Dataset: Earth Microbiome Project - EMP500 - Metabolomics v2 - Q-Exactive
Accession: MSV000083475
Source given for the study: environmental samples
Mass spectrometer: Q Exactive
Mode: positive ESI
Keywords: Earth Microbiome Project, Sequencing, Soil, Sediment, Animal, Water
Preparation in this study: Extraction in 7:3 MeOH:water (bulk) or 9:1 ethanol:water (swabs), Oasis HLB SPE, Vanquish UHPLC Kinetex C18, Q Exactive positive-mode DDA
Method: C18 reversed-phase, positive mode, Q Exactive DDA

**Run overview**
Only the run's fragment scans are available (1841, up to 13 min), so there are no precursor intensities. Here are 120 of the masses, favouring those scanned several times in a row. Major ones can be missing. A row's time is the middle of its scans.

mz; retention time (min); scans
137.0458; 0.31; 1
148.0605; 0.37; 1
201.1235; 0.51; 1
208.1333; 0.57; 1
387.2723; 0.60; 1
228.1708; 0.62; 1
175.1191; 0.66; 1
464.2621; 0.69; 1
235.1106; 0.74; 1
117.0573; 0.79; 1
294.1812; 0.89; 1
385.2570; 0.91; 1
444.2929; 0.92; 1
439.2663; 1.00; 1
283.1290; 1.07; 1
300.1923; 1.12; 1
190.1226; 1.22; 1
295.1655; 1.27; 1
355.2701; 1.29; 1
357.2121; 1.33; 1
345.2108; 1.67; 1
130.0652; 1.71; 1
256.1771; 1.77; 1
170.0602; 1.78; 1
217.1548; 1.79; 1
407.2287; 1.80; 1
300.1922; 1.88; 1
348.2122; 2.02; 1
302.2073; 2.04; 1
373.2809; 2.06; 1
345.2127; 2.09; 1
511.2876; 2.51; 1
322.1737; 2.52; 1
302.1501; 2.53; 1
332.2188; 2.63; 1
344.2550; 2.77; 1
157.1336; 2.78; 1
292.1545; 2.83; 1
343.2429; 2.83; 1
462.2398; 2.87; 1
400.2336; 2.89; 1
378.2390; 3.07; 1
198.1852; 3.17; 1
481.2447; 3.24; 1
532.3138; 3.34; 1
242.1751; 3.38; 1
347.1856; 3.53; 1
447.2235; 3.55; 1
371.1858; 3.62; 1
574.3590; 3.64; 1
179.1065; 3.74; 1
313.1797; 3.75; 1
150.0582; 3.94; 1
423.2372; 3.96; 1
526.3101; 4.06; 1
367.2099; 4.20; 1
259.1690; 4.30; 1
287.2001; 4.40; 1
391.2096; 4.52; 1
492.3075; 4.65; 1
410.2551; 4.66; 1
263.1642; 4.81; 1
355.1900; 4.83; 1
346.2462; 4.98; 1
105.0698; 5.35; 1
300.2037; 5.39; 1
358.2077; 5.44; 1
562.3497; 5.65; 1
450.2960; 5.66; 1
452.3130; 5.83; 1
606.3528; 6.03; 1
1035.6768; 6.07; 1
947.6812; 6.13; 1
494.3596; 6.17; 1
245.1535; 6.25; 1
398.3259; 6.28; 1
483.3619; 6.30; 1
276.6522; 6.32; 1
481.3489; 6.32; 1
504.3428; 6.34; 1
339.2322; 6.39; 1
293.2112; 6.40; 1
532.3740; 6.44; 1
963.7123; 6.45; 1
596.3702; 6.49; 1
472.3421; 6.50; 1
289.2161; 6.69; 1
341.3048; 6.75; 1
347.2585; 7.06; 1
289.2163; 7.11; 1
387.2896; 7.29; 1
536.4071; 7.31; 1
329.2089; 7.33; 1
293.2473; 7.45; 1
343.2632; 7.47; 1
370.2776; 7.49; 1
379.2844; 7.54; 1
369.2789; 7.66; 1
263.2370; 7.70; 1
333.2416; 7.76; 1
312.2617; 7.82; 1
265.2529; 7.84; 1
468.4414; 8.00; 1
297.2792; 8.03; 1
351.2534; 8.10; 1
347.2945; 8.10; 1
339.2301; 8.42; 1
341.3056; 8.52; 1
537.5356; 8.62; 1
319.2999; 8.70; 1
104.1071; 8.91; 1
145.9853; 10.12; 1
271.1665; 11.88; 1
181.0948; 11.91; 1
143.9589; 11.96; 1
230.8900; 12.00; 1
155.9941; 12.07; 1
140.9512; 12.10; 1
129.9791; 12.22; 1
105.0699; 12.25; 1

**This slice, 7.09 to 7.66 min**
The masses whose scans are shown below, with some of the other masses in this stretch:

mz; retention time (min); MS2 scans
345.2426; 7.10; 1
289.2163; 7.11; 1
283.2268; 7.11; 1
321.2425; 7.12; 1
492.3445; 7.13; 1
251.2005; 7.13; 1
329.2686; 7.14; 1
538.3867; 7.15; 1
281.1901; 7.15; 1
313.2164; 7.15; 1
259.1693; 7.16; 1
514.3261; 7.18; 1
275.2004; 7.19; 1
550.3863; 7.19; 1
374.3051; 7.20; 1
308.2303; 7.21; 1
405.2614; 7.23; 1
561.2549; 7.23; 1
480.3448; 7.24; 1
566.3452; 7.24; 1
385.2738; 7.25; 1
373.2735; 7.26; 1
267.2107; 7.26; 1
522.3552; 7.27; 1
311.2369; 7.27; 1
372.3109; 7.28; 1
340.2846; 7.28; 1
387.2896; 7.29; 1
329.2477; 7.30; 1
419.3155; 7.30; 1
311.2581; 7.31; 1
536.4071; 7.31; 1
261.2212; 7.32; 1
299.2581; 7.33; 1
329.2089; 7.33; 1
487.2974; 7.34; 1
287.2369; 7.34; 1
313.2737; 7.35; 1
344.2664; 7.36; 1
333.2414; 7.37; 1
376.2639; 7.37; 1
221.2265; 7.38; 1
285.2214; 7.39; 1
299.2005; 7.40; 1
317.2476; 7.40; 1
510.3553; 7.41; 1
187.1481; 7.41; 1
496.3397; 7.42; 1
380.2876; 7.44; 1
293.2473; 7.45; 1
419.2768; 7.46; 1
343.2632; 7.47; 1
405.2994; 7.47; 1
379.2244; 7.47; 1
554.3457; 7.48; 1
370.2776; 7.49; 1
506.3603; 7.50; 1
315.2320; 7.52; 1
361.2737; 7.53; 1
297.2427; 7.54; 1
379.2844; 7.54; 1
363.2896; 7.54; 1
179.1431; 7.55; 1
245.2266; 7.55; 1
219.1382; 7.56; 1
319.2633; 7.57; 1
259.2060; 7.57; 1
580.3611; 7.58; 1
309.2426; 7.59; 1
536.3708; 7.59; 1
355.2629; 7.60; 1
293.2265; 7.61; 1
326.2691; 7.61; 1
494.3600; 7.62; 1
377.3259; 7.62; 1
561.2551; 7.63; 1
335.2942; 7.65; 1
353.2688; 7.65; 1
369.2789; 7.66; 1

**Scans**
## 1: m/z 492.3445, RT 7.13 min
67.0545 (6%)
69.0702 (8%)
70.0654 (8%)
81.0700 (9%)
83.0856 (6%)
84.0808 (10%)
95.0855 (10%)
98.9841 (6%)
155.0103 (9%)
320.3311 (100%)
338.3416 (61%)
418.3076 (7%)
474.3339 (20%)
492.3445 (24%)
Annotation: Lipid LPE O-20:2 (C25H50NO6P, [M+H]+); chains and positions are not fixed.
Peaks: 492.3445: C25H51NO6P+ precursor; 474.3339: C25H49NO5P+ (H2O lost); 418.3076: C22H45NO4P+ (C3H6O2 lost); 338.3416: C22H44NO+; 320.3311: C22H42N+; 155.0103: C3H8O5P+; 98.9841: H4O4P+; 95.0855: C7H11+; 84.0808: C5H10N+; 83.0856: C6H11+; 81.0700: C6H9+; 70.0654: C4H8N+; 69.0702: C5H9+; 67.0545: C5H7+

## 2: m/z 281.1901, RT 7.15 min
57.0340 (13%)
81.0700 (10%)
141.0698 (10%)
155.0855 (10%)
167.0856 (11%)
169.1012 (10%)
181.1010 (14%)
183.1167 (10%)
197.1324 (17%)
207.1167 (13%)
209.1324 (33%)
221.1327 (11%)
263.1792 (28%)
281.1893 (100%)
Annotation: The ion is C20H25O+.
Peaks: 281.1893: C20H25O+ precursor; 263.1792: C20H23+ (H2O lost); 221.1327: C17H17+ (C3H8O lost); 209.1324: C16H17+ (C4H8O lost); 207.1167: C16H15+ (C4H10O lost); 197.1324: C15H17+ (C5H8O lost); 183.1167: C14H15+ (C6H10O lost); 181.1010: C14H13+; 169.1012: C13H13+; 167.0856: C13H11+; 155.0855: C12H11+; 141.0698: C11H9+; 81.0700: C6H9+; 57.0340: C3H5O+

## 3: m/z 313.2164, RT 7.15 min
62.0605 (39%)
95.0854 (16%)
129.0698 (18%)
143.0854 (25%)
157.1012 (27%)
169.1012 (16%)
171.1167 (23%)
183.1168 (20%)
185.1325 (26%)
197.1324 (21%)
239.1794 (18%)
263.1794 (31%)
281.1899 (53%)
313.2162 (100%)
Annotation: The ion is C21H29O2+.
Peaks: 313.2162: C21H29O2+ precursor; 281.1899: C20H25O+ (CH4O lost); 263.1794: C20H23+; 239.1794: C18H23+ (C3H6O2 lost); 197.1324: C15H17+; 185.1325: C14H17+; 183.1168: C14H15+; 171.1167: C13H15+; 169.1012: C13H13+; 157.1012: C12H13+; 143.0854: C11H11+; 129.0698: C10H9+; 95.0854: C7H11+

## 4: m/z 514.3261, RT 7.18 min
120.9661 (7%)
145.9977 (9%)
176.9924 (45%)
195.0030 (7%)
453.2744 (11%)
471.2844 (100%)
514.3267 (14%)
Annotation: Comes out with scan 1, and together they fit one molecule, C25H50NO6P, as [M+H]+ there and [M+Na]+ here. Probably LPE O-20:2, C25H50NO6P, as [M+Na]+.
Peaks: 514.3267: C25H50NNaO6P+ precursor; 471.2844: C23H45NaO6P+ (C2H5N lost); 453.2744: C23H43NaO5P+ (C2H7NO lost); 195.0030: C3H9NaO6P+; 176.9924: C3H7NaO5P+; 145.9977: C2H6NNaO3P+

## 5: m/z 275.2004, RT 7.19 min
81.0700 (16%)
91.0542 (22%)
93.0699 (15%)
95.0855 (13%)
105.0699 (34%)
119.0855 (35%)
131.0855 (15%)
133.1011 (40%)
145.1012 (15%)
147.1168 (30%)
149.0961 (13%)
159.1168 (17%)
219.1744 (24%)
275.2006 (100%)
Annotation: The ion is C18H27O2+.
Peaks: 275.2006: C18H27O2+ precursor; 219.1744: C15H23O+ (C3H4O lost); 159.1168: C12H15+; 149.0961: C10H13O+; 147.1168: C11H15+; 145.1012: C11H13+; 133.1011: C10H13+; 131.0855: C10H11+; 119.0855: C9H11+; 105.0699: C8H9+; 95.0855: C7H11+; 93.0699: C7H9+; 91.0542: C7H7+; 81.0700: C6H9+

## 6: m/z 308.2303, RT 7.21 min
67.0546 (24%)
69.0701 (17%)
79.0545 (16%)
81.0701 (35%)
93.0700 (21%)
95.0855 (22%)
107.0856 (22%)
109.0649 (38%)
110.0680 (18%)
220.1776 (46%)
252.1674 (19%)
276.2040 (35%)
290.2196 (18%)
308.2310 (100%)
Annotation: The ion is C19H31O3+. The selected precursor is its M+1 isotope peak.

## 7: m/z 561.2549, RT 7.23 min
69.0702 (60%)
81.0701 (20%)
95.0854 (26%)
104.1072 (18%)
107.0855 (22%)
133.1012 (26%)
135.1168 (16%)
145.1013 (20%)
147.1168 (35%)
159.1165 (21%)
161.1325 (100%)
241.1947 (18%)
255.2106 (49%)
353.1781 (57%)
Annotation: Ion formula probably C27H45O8S2+. Likely class: Steroids and steroid derivatives.
Peaks: 353.1781: C19H29O4S+; 255.2106: C19H27+; 241.1947: C18H25+; 161.1325: C12H17+; 159.1165: C12H15+; 147.1168: C11H15+; 145.1013: C11H13+; 135.1168: C10H15+; 133.1012: C10H13+; 107.0855: C8H11+; 95.0854: C7H11+; 81.0701: C6H9+; 69.0702: C5H9+

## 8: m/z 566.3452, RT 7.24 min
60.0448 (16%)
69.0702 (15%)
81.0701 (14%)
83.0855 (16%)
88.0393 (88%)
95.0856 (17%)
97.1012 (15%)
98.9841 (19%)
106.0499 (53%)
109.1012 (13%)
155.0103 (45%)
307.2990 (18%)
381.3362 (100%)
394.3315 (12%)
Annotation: Tentatively the lipid LPS 21:1 (C27H52NO9P, [M+H]+).
Peaks: 394.3315: C24H44NO3+; 381.3362: C24H45O3+; 307.2990: C21H39O+; 155.0103: C3H8O5P+; 109.1012: C8H13+; 106.0499: C3H8NO3+; 98.9841: H4O4P+; 97.1012: C7H13+; 95.0856: C7H11+; 88.0393: C3H6NO2+; 83.0855: C6H11+; 81.0701: C6H9+; 69.0702: C5H9+; 60.0448: C2H6NO+

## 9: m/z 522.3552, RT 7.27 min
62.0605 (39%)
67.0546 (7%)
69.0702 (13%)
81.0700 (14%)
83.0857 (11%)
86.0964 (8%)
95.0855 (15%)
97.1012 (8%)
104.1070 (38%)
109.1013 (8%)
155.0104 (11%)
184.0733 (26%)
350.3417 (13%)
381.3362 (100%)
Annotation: The ion is C26H53NO7P+. Likely class: Glycerophospholipids.
Peaks: 381.3362: C24H45O3+; 350.3417: C23H44NO+; 184.0733: C5H15NO4P+; 155.0104: C3H8O5P+; 109.1013: C8H13+; 104.1070: C5H14NO+; 97.1012: C7H13+; 95.0855: C7H11+; 86.0964: C5H12N+; 83.0857: C6H11+; 81.0700: C6H9+; 69.0702: C5H9+; 67.0546: C5H7+; 62.0605: C2H8NO+

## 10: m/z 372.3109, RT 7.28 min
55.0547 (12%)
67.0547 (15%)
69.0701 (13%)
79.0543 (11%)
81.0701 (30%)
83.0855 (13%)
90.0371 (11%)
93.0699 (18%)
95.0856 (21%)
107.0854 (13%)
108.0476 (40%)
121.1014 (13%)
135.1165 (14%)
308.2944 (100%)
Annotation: Ion formula probably C21H42NO4+.
Peaks: 308.2944: C20H38NO+ (CH2O2 + H2O lost); 135.1165: C10H15+; 121.1014: C9H13+; 107.0854: C8H11+; 95.0856: C7H11+; 93.0699: C7H9+; 83.0855: C6H11+; 81.0701: C6H9+; 79.0543: C6H7+; 69.0701: C5H9+; 67.0547: C5H7+; 55.0547: C4H7+

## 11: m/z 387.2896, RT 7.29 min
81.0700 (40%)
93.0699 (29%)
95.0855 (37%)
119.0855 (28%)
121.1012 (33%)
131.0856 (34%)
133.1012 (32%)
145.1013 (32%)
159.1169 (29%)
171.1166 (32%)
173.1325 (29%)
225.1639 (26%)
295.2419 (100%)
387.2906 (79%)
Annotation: The ion is C25H39O3+.
Peaks: 387.2906: C25H39O3+ precursor; 295.2419: C22H31+ (C3H8O3 lost); 225.1639: C17H21+; 173.1325: C13H17+; 171.1166: C13H15+; 159.1169: C12H15+; 145.1013: C11H13+; 133.1012: C10H13+; 131.0856: C10H11+; 121.1012: C9H13+; 119.0855: C9H11+; 95.0855: C7H11+; 93.0699: C7H9+; 81.0700: C6H9+

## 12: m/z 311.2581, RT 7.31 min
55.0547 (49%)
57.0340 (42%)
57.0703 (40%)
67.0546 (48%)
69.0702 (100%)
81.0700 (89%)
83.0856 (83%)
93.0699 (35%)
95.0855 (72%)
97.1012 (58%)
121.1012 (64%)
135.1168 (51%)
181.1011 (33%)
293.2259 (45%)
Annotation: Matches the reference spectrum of MG 16:1: C19H36O4, ion [M+H-H2O]+.
Peaks: 135.1168: C10H15+; 121.1012: C9H13+; 97.1012: C7H13+; 95.0855: C7H11+; 93.0699: C7H9+; 83.0856: C6H11+; 81.0700: C6H9+; 69.0702: C5H9+; 67.0546: C5H7+; 57.0703: C4H9+; 57.0340: C3H5O+; 55.0547: C4H7+

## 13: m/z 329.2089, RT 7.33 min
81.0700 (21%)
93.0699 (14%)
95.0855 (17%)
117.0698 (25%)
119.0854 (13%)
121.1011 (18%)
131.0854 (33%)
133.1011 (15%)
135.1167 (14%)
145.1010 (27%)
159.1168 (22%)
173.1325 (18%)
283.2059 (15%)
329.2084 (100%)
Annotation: C19H30NaO3+; most likely C19H30O3 as [M+Na]+. No structure assigned.
Peaks: 329.2084: C19H30NaO3+ precursor; 173.1325: C13H17+; 159.1168: C12H15+; 145.1010: C11H13+; 135.1167: C10H15+; 133.1011: C10H13+; 131.0854: C10H11+; 121.1011: C9H13+; 119.0854: C9H11+; 117.0698: C9H9+; 95.0855: C7H11+; 93.0699: C7H9+; 81.0700: C6H9+
Possible structures for C19H30O3 [M+Na]+ (probability): 28% CC12CC(O)C3C(CCC4CC(O)CCC43C)C1CCC2=O; 6% CC12CCC3C(CC(O)C4CC(O)CCC43C)C1CCC2=O; 66% other

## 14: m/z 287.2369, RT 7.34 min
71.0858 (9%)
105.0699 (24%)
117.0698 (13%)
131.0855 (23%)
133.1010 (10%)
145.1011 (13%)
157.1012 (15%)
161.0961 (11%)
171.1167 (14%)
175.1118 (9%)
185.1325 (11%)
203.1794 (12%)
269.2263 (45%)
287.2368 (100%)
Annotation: The ion is C20H31O+.
Peaks: 287.2368: C20H31O+ precursor; 269.2263: C20H29+ (H2O lost); 203.1794: C15H23+ (C5H8O lost); 185.1325: C14H17+; 175.1118: C12H15O+; 171.1167: C13H15+; 161.0961: C11H13O+; 157.1012: C12H13+; 145.1011: C11H13+; 133.1010: C10H13+; 131.0855: C10H11+; 117.0698: C9H9+; 105.0699: C8H9+; 71.0858: C5H11+

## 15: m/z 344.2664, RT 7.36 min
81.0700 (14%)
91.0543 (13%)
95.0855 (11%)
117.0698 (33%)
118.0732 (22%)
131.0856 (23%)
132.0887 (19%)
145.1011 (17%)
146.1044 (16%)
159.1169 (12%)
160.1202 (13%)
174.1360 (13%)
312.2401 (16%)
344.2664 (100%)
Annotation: The ion is C23H35O2+. The selected precursor is its M+1 isotope peak.

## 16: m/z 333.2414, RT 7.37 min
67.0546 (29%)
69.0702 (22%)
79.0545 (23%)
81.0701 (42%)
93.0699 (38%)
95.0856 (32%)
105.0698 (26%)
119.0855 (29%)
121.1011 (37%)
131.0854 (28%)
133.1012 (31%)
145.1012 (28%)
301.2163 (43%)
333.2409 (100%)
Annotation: The ion is C21H33O3+.
Peaks: 333.2409: C21H33O3+ precursor; 301.2163: C20H29O2+ (CH4O lost); 145.1012: C11H13+; 133.1012: C10H13+; 131.0854: C10H11+; 121.1011: C9H13+; 119.0855: C9H11+; 105.0698: C8H9+; 95.0856: C7H11+; 93.0699: C7H9+; 81.0701: C6H9+; 79.0545: C6H7+; 69.0702: C5H9+; 67.0546: C5H7+

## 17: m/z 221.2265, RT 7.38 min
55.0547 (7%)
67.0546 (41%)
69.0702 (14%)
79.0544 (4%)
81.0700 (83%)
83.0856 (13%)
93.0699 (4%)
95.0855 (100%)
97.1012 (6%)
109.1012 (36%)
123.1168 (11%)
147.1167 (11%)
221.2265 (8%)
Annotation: The ion is C16H29+.
Peaks: 221.2265: C16H29+ precursor; 123.1168: C9H15+ (C7H14 lost); 109.1012: C8H13+; 97.1012: C7H13+; 95.0855: C7H11+; 93.0699: C7H9+; 83.0856: C6H11+; 81.0700: C6H9+; 79.0544: C6H7+; 69.0702: C5H9+; 67.0546: C5H7+; 55.0547: C4H7+

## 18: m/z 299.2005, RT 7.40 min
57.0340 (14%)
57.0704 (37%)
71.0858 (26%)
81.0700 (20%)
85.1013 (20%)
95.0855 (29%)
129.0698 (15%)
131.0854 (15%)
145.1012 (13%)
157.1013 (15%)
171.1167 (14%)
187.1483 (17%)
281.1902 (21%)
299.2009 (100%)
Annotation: The ion is C20H27O2+.
Peaks: 299.2009: C20H27O2+ precursor; 281.1902: C20H25O+ (H2O lost); 187.1483: C14H19+; 171.1167: C13H15+; 157.1013: C12H13+; 145.1012: C11H13+; 131.0854: C10H11+; 129.0698: C10H9+; 95.0855: C7H11+; 85.1013: C6H13+; 81.0700: C6H9+; 71.0858: C5H11+; 57.0704: C4H9+; 57.0340: C3H5O+

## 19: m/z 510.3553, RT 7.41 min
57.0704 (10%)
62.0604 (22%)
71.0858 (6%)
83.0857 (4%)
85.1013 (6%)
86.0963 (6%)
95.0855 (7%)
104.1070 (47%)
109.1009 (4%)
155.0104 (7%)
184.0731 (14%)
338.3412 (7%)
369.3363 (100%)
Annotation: The ion is C25H53NO7P+. Likely class: Glycerophospholipids.
Peaks: 369.3363: C23H45O3+; 338.3412: C22H44NO+; 184.0731: C5H15NO4P+; 155.0104: C3H8O5P+; 109.1009: C8H13+; 104.1070: C5H14NO+; 95.0855: C7H11+; 86.0963: C5H12N+; 85.1013: C6H13+; 83.0857: C6H11+; 71.0858: C5H11+; 62.0604: C2H8NO+; 57.0704: C4H9+

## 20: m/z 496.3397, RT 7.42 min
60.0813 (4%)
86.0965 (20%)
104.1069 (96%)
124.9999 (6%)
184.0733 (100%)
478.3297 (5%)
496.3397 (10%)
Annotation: lysophosphatidylcholine; LPC 16:0; C24H50NO7P; [M+H]+.
Peaks: 496.3397: C24H51NO7P+ precursor; 478.3297: C24H49NO6P+ (H2O lost); 184.0733: C5H15NO4P+; 124.9999: C2H6O4P+; 104.1069: C5H14NO+; 86.0965: C5H12N+; 60.0813: C3H10N+

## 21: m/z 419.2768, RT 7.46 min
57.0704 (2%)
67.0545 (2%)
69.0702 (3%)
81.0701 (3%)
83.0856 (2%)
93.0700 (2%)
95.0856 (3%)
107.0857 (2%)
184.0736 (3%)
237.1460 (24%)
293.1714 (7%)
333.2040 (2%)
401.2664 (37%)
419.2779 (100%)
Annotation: C23H40NaO5+; most likely C23H40O5 as [M+Na]+. No structure assigned.
Peaks: 419.2779: C23H40NaO5+ precursor; 401.2664: C23H38NaO4+ (H2O lost); 333.2040: C18H30NaO4+ (C5H10O lost); 293.1714: C15H26NaO4+; 237.1460: C12H22NaO3+; 107.0857: C8H11+; 95.0856: C7H11+; 93.0700: C7H9+; 83.0856: C6H11+; 81.0701: C6H9+; 69.0702: C5H9+; 67.0545: C5H7+; 57.0704: C4H9+
Possible structures for C23H40O5 [M+Na]+ (probability): 6% CCCCC(O)C(C)(C)C=CC1C(O)CC(=O)C1CCCCCCC(=O)OC; 3% CCC=C(C)CC(C)C(=O)C(C)C1(O)OC(C(C)C(=O)CC)C(C)C(O)C1C; 3% CCCCC(C)(O)CC=CC1CCC(=O)C1CCCCCCC(=O)C(O)OC; 88% other

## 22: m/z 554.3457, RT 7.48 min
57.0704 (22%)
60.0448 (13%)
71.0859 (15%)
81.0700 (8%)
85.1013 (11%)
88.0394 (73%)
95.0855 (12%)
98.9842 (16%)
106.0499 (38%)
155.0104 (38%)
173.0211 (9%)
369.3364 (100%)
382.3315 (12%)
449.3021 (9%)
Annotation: Lipid LPS 20:0 (C26H52NO9P, [M+H]+); chains and positions are not fixed.
Peaks: 449.3021: C23H46O6P+; 382.3315: C23H44NO3+; 369.3364: C23H45O3+; 173.0211: C3H10O6P+; 155.0104: C3H8O5P+; 106.0499: C3H8NO3+; 98.9842: H4O4P+; 95.0855: C7H11+; 88.0394: C3H6NO2+; 85.1013: C6H13+; 81.0700: C6H9+; 71.0859: C5H11+; 60.0448: C2H6NO+; 57.0704: C4H9+

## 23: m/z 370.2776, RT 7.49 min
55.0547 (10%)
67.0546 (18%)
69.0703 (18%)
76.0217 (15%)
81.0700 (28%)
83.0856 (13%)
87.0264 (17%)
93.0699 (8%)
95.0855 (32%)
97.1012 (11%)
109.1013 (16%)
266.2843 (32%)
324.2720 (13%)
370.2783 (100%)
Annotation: Ion formula probably C21H40NO2S+.
Peaks: 370.2783: C21H40NO2S+ precursor; 324.2720: C20H38NS+ (CH2O2 lost); 266.2843: C18H36N+; 109.1013: C8H13+; 97.1012: C7H13+; 95.0855: C7H11+; 93.0699: C7H9+; 87.0264: C4H7S+; 83.0856: C6H11+; 81.0700: C6H9+; 76.0217: C2H6NS+; 69.0703: C5H9+; 67.0546: C5H7+; 55.0547: C4H7+
Possible structures for C21H39NO2S [M+H]+ (probability): 16% CCCCCCCCC=CCCCCCCCC1NC(C(=O)O)CS1 (in silico); 84% other

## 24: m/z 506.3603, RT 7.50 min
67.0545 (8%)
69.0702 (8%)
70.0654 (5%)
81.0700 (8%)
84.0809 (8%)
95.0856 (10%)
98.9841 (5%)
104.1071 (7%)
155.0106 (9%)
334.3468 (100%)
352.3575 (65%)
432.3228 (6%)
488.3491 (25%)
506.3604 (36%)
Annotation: Tentatively the lipid LPE O-21:2 (C26H52NO6P, [M+H]+).
Peaks: 506.3604: C26H53NO6P+ precursor; 488.3491: C26H51NO5P+ (H2O lost); 432.3228: C23H47NO4P+ (C3H6O2 lost); 352.3575: C23H46NO+; 334.3468: C23H44N+; 155.0106: C3H8O5P+; 104.1071: C5H14NO+; 98.9841: H4O4P+; 95.0856: C7H11+; 84.0809: C5H10N+; 81.0700: C6H9+; 70.0654: C4H8N+; 69.0702: C5H9+; 67.0545: C5H7+

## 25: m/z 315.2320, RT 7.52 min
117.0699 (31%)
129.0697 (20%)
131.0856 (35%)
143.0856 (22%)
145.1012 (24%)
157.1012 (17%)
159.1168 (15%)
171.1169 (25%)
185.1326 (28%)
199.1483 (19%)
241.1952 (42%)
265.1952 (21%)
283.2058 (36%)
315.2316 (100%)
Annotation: The ion is C21H31O2+.
Peaks: 315.2316: C21H31O2+ precursor; 283.2058: C20H27O+ (CH4O lost); 265.1952: C20H25+; 241.1952: C18H25+ (C3H6O2 lost); 199.1483: C15H19+; 185.1326: C14H17+; 171.1169: C13H15+; 159.1168: C12H15+; 157.1012: C12H13+; 145.1012: C11H13+; 143.0856: C11H11+; 131.0856: C10H11+; 129.0697: C10H9+; 117.0699: C9H9+

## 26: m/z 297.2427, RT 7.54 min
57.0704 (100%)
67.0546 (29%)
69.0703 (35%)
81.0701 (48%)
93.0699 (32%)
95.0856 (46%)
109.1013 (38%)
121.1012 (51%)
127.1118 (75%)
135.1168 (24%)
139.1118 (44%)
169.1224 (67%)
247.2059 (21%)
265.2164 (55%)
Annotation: The ion is C18H33O3+.
Peaks: 265.2164: C17H29O2+ (CH4O lost); 247.2059: C17H27O+; 169.1224: C10H17O2+; 139.1118: C9H15O+; 135.1168: C10H15+; 127.1118: C8H15O+; 121.1012: C9H13+; 109.1013: C8H13+; 95.0856: C7H11+; 93.0699: C7H9+; 81.0701: C6H9+; 69.0703: C5H9+; 67.0546: C5H7+; 57.0704: C4H9+

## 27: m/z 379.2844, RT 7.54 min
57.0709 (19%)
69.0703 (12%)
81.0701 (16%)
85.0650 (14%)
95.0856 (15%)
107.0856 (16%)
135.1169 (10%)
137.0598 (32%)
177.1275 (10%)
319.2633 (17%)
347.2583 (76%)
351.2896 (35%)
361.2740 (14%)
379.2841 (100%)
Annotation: The ion is C23H39O4+.
Peaks: 379.2841: C23H39O4+ precursor; 361.2740: C23H37O3+ (H2O lost); 351.2896: C22H39O3+ (CO lost); 347.2583: C22H35O3+ (CH4O lost); 319.2633: C21H35O2+ (C2H4O2 lost); 177.1275: C12H17O+; 137.0598: C8H9O2+; 135.1169: C10H15+; 107.0856: C8H11+; 95.0856: C7H11+; 85.0650: C5H9O+; 81.0701: C6H9+; 69.0703: C5H9+

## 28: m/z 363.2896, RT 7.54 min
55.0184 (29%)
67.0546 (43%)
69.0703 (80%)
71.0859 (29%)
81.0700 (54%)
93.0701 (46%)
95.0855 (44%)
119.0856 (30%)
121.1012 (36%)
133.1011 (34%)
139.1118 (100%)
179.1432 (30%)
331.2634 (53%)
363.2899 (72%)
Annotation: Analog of FA 18:3;O; mass difference +68.0626, +C5H8. That gives C23H38O3 ([M+H]+). The formula is firmer than the structure.
Peaks: 363.2899: C23H39O3+ precursor; 179.1432: C12H19O+; 139.1118: C9H15O+; 133.1011: C10H13+; 121.1012: C9H13+; 119.0856: C9H11+; 95.0855: C7H11+; 93.0701: C7H9+; 81.0700: C6H9+; 71.0859: C5H11+; 69.0703: C5H9+; 67.0546: C5H7+

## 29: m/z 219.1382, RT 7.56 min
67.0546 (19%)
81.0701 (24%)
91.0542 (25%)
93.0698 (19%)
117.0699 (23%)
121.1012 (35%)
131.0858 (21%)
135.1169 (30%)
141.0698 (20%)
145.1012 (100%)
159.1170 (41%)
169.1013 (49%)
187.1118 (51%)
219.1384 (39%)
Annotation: The ion is C14H19O2+.
Peaks: 219.1384: C14H19O2+ precursor; 187.1118: C13H15O+ (CH4O lost); 169.1013: C13H13+; 159.1170: C12H15+ (C2H4O2 lost); 145.1012: C11H13+ (C3H6O2 lost); 141.0698: C11H9+; 135.1169: C10H15+ (C4H4O2 lost); 131.0858: C10H11+ (C4H8O2 lost); 121.1012: C9H13+ (C5H6O2 lost); 117.0699: C9H9+; 93.0698: C7H9+; 91.0542: C7H7+; 81.0701: C6H9+; 67.0546: C5H7+

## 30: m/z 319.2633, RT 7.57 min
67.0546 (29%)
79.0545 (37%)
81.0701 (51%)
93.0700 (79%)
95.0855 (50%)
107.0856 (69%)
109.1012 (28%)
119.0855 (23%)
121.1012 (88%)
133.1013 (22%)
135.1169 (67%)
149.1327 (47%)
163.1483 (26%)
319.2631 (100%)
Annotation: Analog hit: FA 18:3;O | [M+H-H2O]+ | delta +42.0470 | +C3H6. That gives C21H35O2+. Reads as C3H6 more (longer chain).
Peaks: 319.2631: C21H35O2+ precursor; 163.1483: C12H19+; 149.1327: C11H17+; 135.1169: C10H15+; 133.1013: C10H13+; 121.1012: C9H13+; 119.0855: C9H11+; 109.1012: C8H13+; 107.0856: C8H11+; 95.0855: C7H11+; 93.0700: C7H9+; 81.0701: C6H9+; 79.0545: C6H7+; 67.0546: C5H7+

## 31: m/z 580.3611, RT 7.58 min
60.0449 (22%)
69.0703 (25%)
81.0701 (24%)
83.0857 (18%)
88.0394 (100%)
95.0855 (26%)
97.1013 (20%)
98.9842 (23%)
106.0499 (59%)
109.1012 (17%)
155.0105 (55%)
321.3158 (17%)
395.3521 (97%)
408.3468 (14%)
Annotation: Tentatively the lipid LPS 22:1 (C28H54NO9P, [M+H]+).
Peaks: 408.3468: C25H46NO3+; 395.3521: C25H47O3+; 321.3158: C22H41O+; 155.0105: C3H8O5P+; 109.1012: C8H13+; 106.0499: C3H8NO3+; 98.9842: H4O4P+; 97.1013: C7H13+; 95.0855: C7H11+; 88.0394: C3H6NO2+; 83.0857: C6H11+; 81.0701: C6H9+; 69.0703: C5H9+; 60.0449: C2H6NO+

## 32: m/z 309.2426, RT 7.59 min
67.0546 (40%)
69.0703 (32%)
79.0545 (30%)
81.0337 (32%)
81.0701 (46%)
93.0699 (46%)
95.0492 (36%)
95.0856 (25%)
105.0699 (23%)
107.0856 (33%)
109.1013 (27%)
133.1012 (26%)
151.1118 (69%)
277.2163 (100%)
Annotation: Probably FA 18:3;O methyl ester, C19H32O3, as [M+H]+.
Peaks: 277.2163: C18H29O2+ (CH4O lost); 151.1118: C10H15O+; 133.1012: C10H13+; 109.1013: C8H13+; 107.0856: C8H11+; 105.0699: C8H9+; 95.0856: C7H11+; 95.0492: C6H7O+; 93.0699: C7H9+; 81.0701: C6H9+; 81.0337: C5H5O+; 79.0545: C6H7+; 69.0703: C5H9+; 67.0546: C5H7+

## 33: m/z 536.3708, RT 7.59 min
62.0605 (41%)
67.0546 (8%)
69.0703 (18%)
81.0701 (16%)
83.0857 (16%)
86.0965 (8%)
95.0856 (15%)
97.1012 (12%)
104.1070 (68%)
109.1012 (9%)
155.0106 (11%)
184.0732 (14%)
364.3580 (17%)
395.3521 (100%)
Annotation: The ion is C27H55NO7P+. Likely class: Glycerophospholipids.
Peaks: 395.3521: C25H47O3+; 364.3580: C24H46NO+; 184.0732: C5H15NO4P+; 155.0106: C3H8O5P+; 109.1012: C8H13+; 104.1070: C5H14NO+; 97.1012: C7H13+; 95.0856: C7H11+; 86.0965: C5H12N+; 83.0857: C6H11+; 81.0701: C6H9+; 69.0703: C5H9+; 67.0546: C5H7+; 62.0605: C2H8NO+

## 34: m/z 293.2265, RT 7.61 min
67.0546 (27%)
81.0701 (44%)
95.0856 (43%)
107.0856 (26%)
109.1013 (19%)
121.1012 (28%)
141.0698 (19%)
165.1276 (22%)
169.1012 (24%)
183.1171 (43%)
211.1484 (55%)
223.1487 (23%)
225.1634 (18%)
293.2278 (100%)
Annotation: The ion is C22H29+.
Peaks: 293.2278: C22H29+ precursor; 225.1634: C17H21+ (C5H8 lost); 223.1487: C17H19+ (C5H10 lost); 211.1484: C16H19+ (C6H10 lost); 183.1171: C14H15+; 169.1012: C13H13+; 141.0698: C11H9+; 121.1012: C9H13+; 109.1013: C8H13+; 107.0856: C8H11+; 95.0856: C7H11+; 81.0701: C6H9+; 67.0546: C5H7+

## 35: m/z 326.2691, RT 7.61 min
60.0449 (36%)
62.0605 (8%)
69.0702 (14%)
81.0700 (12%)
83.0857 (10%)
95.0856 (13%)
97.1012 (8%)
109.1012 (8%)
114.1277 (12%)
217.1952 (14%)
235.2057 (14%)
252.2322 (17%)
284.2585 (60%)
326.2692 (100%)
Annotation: Appears at about the same time as scan 32, and together they fit one molecule, C19H32O3, as [M+H]+ there and [M+NH4]+ here. The ion is then C19H36NO3+.
Peaks: 326.2692: C19H36NO3+ precursor; 284.2585: C17H34NO2+ (C2H2O lost); 252.2322: C16H30NO+ (C3H6O2 lost); 235.2057: C16H27O+ (C3H9NO2 lost); 217.1952: C16H25+; 114.1277: C7H16N+; 109.1012: C8H13+; 97.1012: C7H13+; 95.0856: C7H11+; 83.0857: C6H11+; 81.0700: C6H9+; 69.0702: C5H9+; 62.0605: C2H8NO+; 60.0449: C2H6NO+

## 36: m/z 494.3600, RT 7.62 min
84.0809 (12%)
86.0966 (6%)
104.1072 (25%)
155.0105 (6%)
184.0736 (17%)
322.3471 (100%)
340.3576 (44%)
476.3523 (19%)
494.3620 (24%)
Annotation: Probably LPE O-20:1, C25H52NO6P, as [M+H]+.
Peaks: 494.3620: C25H53NO6P+ precursor; 340.3576: C22H46NO+; 322.3471: C22H44N+; 184.0736: C5H15NO4P+; 155.0105: C3H8O5P+; 104.1072: C5H14NO+; 86.0966: C5H12N+; 84.0809: C5H10N+

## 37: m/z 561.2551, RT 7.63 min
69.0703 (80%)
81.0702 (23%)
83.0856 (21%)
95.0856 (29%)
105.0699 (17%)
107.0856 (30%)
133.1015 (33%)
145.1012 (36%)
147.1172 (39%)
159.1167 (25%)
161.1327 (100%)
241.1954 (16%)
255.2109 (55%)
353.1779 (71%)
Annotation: Ion formula probably C27H45O8S2+. Likely class: Steroids and steroid derivatives.
Peaks: 353.1779: C19H29O4S+; 255.2109: C19H27+; 241.1954: C18H25+; 161.1327: C12H17+; 159.1167: C12H15+; 147.1172: C11H15+; 145.1012: C11H13+; 133.1015: C10H13+; 107.0856: C8H11+; 105.0699: C8H9+; 95.0856: C7H11+; 83.0856: C6H11+; 81.0702: C6H9+; 69.0703: C5H9+

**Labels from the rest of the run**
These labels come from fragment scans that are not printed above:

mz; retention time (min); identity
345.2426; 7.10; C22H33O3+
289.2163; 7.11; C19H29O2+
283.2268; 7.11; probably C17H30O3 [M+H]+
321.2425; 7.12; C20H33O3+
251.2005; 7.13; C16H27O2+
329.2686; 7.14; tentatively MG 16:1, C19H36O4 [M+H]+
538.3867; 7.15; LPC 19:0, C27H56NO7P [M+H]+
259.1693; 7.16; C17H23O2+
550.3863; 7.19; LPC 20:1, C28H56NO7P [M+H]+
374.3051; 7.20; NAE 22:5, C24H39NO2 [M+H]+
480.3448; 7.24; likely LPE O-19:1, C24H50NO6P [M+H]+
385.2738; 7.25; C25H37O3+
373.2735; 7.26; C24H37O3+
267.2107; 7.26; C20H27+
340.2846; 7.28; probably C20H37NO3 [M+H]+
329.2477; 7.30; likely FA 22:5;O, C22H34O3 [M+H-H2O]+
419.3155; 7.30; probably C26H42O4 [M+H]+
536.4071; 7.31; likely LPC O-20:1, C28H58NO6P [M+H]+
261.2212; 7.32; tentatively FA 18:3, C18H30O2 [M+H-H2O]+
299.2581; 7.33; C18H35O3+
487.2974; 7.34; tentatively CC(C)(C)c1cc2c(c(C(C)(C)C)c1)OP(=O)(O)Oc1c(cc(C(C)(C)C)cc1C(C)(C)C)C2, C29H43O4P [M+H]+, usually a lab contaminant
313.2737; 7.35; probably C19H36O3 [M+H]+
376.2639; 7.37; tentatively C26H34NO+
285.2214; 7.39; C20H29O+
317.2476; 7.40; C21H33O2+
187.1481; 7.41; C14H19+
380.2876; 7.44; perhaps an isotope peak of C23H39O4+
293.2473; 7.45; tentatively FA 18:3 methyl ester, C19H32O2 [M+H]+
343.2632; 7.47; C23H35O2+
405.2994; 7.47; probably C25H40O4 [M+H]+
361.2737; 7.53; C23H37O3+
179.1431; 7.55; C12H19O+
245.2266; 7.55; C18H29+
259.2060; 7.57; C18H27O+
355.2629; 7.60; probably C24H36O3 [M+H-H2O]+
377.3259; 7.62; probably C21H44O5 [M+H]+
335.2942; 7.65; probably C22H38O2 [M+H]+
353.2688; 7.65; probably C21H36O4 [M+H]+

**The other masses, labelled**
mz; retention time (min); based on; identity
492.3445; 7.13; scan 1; LPE O-20:2, C25H50NO6P [M+H]+
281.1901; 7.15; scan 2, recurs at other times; C20H25O+ (perhaps background, or a peak's tail)
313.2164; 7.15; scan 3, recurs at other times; C21H29O2+ (perhaps background, or a peak's tail)
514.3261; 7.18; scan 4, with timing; probably [M+Na]+ of the molecule that gives 492.3445 (LPE O-20:2)
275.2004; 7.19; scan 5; C18H27O2+
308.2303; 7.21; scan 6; perhaps an isotope peak of C19H31O3+
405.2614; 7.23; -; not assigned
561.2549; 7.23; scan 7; tentatively C27H45O8S2+
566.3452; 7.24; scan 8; tentatively LPS 21:1, C27H52NO9P [M+H]+
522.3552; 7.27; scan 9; C26H53NO7P+
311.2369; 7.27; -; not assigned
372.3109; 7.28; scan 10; tentatively C21H42NO4+
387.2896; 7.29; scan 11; C25H39O3+
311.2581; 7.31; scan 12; putatively MG 16:1, C19H36O4 [M+H-H2O]+
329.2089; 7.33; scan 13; probably C19H30O3 [M+Na]+
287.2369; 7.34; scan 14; C20H31O+
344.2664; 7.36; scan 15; perhaps an isotope peak of C23H35O2+
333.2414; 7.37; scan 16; C21H33O3+
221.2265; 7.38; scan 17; C16H29+
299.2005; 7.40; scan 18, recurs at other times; C20H27O2+ (perhaps background, or a peak's tail)
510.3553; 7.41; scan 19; C25H53NO7P+
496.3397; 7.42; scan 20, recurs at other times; LPC 16:0, C24H50NO7P [M+H]+ (perhaps background, or a peak's tail)
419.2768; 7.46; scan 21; probably C23H40O5 [M+Na]+
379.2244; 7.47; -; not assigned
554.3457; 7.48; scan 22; LPS 20:0, C26H52NO9P [M+H]+
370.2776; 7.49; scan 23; tentatively C21H40NO2S+
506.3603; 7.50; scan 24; tentatively LPE O-21:2, C26H52NO6P [M+H]+
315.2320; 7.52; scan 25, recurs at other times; C21H31O2+ (perhaps background, or a peak's tail)
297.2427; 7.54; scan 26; C18H33O3+
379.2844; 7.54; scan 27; C23H39O4+
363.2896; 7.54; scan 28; probably C23H38O3 [M+H]+
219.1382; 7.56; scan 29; C14H19O2+
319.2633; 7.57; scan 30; C21H35O2+
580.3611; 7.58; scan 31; tentatively LPS 22:1, C28H54NO9P [M+H]+
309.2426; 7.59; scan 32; likely FA 18:3;O methyl ester, C19H32O3 [M+H]+
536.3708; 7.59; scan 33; C27H55NO7P+
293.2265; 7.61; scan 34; C22H29+
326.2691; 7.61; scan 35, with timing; probably [M+NH4]+ of the molecule that gives 309.2426 (likely FA 18:3;O methyl ester)
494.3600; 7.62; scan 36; likely LPE O-20:1, C25H52NO6P [M+H]+
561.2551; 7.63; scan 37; tentatively C27H45O8S2+
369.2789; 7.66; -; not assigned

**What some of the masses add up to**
- At 7.13 min, 2 masses probably come from one molecule, LPE O-20:2 (C25H50NO6P): 492.3445 [M+H]+ and 514.3261 [M+Na]+.
- At 7.59 min, 2 masses probably come from one molecule, likely FA 18:3;O methyl ester (C19H32O3): 309.2426 [M+H]+ and 326.2691 [M+NH4]+.